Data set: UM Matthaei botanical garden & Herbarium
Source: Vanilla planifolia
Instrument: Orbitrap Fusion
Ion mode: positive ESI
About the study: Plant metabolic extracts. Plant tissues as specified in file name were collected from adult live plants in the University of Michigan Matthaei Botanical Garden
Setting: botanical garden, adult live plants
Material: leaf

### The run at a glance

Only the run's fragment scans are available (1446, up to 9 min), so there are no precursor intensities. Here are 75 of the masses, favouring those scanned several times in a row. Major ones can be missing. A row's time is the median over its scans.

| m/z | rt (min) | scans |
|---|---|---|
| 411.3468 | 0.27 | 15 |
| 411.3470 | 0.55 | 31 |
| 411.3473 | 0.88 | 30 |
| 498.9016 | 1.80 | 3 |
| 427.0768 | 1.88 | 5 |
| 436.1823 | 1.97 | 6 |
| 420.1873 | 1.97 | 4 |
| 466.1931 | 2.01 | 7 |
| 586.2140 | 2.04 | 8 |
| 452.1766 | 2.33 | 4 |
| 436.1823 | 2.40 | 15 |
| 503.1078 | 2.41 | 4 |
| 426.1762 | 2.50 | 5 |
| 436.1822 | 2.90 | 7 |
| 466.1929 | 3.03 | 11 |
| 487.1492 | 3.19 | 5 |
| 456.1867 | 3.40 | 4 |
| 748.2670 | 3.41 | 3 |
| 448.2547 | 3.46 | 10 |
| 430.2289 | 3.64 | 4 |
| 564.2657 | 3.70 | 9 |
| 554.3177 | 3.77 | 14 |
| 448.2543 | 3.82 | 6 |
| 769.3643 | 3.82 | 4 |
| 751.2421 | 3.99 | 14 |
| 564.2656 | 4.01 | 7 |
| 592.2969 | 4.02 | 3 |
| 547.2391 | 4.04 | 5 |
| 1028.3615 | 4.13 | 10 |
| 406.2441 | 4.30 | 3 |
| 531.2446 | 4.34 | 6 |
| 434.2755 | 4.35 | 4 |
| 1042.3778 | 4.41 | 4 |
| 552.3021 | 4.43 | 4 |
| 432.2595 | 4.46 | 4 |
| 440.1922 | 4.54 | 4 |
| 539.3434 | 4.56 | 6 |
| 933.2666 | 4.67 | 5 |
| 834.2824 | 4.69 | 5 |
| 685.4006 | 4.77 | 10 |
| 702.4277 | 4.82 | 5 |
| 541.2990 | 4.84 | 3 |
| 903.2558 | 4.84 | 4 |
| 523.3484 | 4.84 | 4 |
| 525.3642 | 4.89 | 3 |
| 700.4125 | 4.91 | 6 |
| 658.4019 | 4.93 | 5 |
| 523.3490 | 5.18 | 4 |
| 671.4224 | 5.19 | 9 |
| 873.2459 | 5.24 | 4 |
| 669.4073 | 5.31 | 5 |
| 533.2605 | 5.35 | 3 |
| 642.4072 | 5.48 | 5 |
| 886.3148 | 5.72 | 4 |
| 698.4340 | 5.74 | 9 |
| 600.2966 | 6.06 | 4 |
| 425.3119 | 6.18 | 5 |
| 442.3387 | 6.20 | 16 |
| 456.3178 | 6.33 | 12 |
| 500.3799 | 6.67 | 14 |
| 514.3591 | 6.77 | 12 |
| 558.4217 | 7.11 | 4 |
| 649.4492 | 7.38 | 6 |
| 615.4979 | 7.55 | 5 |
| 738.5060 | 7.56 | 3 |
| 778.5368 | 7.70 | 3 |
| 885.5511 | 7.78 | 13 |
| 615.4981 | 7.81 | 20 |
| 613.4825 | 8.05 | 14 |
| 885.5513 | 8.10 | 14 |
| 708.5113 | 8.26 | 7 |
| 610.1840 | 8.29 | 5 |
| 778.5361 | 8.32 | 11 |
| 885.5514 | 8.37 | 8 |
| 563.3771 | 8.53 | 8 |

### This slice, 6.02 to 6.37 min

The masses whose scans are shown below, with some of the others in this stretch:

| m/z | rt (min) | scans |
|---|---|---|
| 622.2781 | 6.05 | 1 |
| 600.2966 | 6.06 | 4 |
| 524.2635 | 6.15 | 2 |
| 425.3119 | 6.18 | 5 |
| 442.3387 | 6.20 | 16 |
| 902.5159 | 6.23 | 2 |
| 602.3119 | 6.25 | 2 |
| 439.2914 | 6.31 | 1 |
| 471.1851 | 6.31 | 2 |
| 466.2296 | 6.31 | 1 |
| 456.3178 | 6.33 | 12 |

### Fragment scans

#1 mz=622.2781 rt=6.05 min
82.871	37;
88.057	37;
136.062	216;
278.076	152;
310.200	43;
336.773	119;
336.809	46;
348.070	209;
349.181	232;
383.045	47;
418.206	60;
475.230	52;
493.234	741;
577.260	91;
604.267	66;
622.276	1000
Precursor loses C5H7NO3 to 493.234. Likely formula C28H45N3O9S ([M+Na]+, ion C28H45N3NaO9S+). Confidence 0.78. Class: Carboxylic acids and derivatives. This scan alone may not settle the call.

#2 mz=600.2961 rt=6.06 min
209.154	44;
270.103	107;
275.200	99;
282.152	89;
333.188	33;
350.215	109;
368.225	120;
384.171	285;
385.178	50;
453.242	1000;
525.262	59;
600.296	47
Elutes with scan 1, and the two masses fit one molecule, C28H45N3O9S, as [M+Na]+ there and [M+H]+ here. So this ion is probably C28H46N3O9S+.

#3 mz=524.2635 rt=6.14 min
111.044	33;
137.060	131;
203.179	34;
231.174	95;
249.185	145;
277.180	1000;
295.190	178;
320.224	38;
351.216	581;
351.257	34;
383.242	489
Ranked ion formulas (unconfirmed): C30H38NO7+, score 0.75. If right, neutral C30H37NO7, [M+H]+.

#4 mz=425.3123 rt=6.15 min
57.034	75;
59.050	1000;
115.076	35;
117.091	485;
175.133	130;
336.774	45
PPG (7), C21H44O8, [M+H]+, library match (level 2). SMILES CC(O)COC(C)COC(C)COC(C)COC(C)COC(C)COC(C)CO

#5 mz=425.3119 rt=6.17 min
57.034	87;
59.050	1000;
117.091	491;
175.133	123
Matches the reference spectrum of PPG (7). Formula C21H44O8, ion [M+H]+, structure C(C)(COC(C)COC(C)COC(C)COC(C)CO)OCC(C)OCC(C)O.

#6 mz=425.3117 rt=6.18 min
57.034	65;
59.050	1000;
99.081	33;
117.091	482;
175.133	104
Putatively PPG (7) (C21H44O8, [M+H]+): CC(O)COC(C)COC(C)COC(C)COC(C)COC(C)COC(C)CO. Compound class: Organooxygen compounds.

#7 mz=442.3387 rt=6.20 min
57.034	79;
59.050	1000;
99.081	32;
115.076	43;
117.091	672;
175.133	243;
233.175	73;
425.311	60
Comes out with scan 4, and the two masses fit one molecule, C21H44O8, as [M+H]+ there and [M+NH4]+ here. [M+NH4]+ of C21H44O8, probably PPG (7), CC(O)COC(C)COC(C)COC(C)COC(C)COC(C)COC(C)CO. Confidence 0.86. Class: Organooxygen compounds.
Chance of each structure for C21H44O8 [M+NH4]+: PPG (7), CC(O)COC(C)COC(C)COC(C)COC(C)COC(C)COC(C)CO: 0.86; CC(O)COCC(C)OCC(C)OCC(C)OCC(C)OCC(C)OCC(C)O: 0.03; not listed: 0.11

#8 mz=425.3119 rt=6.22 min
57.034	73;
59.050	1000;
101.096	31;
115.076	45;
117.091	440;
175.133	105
Putatively PPG (7) (C21H44O8, [M+H]+): CC(O)COC(C)COC(C)COC(C)COC(C)COC(C)COC(C)CO Stereochemistry is not determined.

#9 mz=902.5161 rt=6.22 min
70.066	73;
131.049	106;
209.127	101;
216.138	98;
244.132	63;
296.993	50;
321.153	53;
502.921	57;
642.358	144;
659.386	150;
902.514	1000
Ion formula probably C45H76NO17+. This scan alone may not settle the call. Confidence 0.56.

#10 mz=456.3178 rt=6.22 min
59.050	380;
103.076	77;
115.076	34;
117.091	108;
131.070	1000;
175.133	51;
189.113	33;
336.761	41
Likely formula C21H42O9 ([M+NH4]+, ion C21H46NO9+). Confidence 0.99. Class: Organooxygen compounds.
Chance of each structure for C21H42O9 [M+NH4]+: CC(O)COC(C)COC(C)COC(C)COC(C)COC(C)COC(C)C(=O)O (in silico): 0.15; CC(O)COC(C)COC(C)COC(C)COC(C)COC(C)COCCC(=O)O: 0.05; not listed: 0.80

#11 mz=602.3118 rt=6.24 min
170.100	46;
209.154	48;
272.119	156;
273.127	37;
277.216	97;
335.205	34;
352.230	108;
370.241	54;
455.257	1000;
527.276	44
Ion formula probably C28H48N3O9S+. Confidence 0.75. Class: Carboxylic acids and derivatives. Another ion of the same compound would help confirm this.

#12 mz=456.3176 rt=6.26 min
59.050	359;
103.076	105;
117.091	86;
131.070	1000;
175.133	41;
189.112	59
Likely formula C21H42O9 ([M+NH4]+, ion C21H46NO9+). Confidence 0.99.
Chance of each structure for C21H42O9 [M+NH4]+: CC(O)COC(C)COC(C)COC(C)COC(C)COC(C)COC(C)C(=O)O (in silico): 0.15; CC(O)COC(C)COC(C)COC(C)COC(C)COC(C)COCCC(=O)O: 0.05; not listed: 0.80

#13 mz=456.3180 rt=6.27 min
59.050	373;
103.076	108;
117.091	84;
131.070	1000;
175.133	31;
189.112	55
Likely formula C21H42O9 ([M+NH4]+, ion C21H46NO9+). Confidence 0.99. Class: Organooxygen compounds.
Chance of each structure for C21H42O9 [M+NH4]+: CC(O)COC(C)COC(C)COC(C)COC(C)COC(C)COC(C)C(=O)O (in silico): 0.15; CC(O)COC(C)COC(C)COC(C)COC(C)COC(C)COCCC(=O)O: 0.05; not listed: 0.80

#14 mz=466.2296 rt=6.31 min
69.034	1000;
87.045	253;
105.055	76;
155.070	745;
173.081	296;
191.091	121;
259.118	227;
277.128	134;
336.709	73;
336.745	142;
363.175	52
Tentatively CC(O)CC(=O)OC(C)CC(=O)OC(C)CC(=O)OC(C)CC(=O)OC(C)CC(=O)O (C20H32O11, [M+NH4]+). Confidence 0.67. Class: Carboxylic acids and derivatives.
Chance of each structure for C20H32O11 [M+NH4]+: CC(O)CC(=O)OC(C)CC(=O)OC(C)CC(=O)OC(C)CC(=O)OC(C)CC(=O)O: 0.67; not listed: 0.33

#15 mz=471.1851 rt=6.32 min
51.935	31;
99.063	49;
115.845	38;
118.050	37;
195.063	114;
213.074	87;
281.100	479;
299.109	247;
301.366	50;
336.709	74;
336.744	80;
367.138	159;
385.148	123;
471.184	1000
Elutes with scan 14, and the two masses fit one molecule, C20H32O11, as [M+NH4]+ there and [M+Na]+ here. [M+Na]+ of C20H32O11, probably CC(O)CC(=O)OC(C)CC(=O)OC(C)CC(=O)OC(C)CC(=O)OC(C)CC(=O)O. Confidence 0.76. Class: Carboxylic acids and derivatives.
Chance of each structure for C20H32O11 [M+Na]+: CC(O)CC(=O)OC(C)CC(=O)OC(C)CC(=O)OC(C)CC(=O)OC(C)CC(=O)O: 0.76; not listed: 0.24

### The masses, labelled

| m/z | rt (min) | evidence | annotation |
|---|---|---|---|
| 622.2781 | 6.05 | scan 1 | probably C28H45N3O9S [M+Na]+ |
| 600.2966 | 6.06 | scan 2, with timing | probably [M+H]+ of the molecule that gives 622.2781 (C28H45N3O9S) |
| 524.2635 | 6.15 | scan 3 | not assigned |
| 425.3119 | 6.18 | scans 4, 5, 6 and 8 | putatively PPG (7), C21H44O8 [M+H]+, usually a lab contaminant |
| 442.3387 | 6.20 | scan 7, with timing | probably [M+NH4]+ of the molecule that gives 425.3119 (putatively PPG (7)), usually a lab contaminant |
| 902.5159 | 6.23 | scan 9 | tentatively C45H76NO17+ |
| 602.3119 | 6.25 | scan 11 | tentatively C28H48N3O9S+ |
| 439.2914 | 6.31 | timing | probably [M+H]+ of the molecule that gives 456.3178 (C21H42O9) |
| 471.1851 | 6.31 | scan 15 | likely CC(O)CC(=O)OC(C)CC(=O)OC(C)CC(=O)OC(C)CC(=O)OC(C)CC(=O)O, C20H32O11 [M+Na]+ |
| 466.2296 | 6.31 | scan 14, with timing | probably [M+NH4]+ of the molecule that gives 471.1851 (C20H32O11) |
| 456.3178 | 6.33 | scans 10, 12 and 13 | probably C21H42O9 [M+NH4]+ |

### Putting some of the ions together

- At 6.05 min, 2 masses probably come from one molecule, C28H45N3O9S: 622.2781 [M+Na]+ and 600.2966 [M+H]+.
- At 6.18 min, 2 masses probably come from one molecule, putatively PPG (7) (C21H44O8), usually a lab contaminant: 425.3119 [M+H]+ and 442.3387 [M+NH4]+.
- At 6.31 min, 2 masses probably come from one molecule, likely CC(O)CC(=O)OC(C)CC(=O)OC(C)CC(=O)OC(C)CC(=O)OC(C)CC(=O)O (C20H32O11): 471.1851 [M+Na]+ and 466.2296 [M+NH4]+.
- At 6.33 min, 2 masses probably come from one molecule, C21H42O9: 456.3178 [M+NH4]+ and 439.2914 [M+H]+.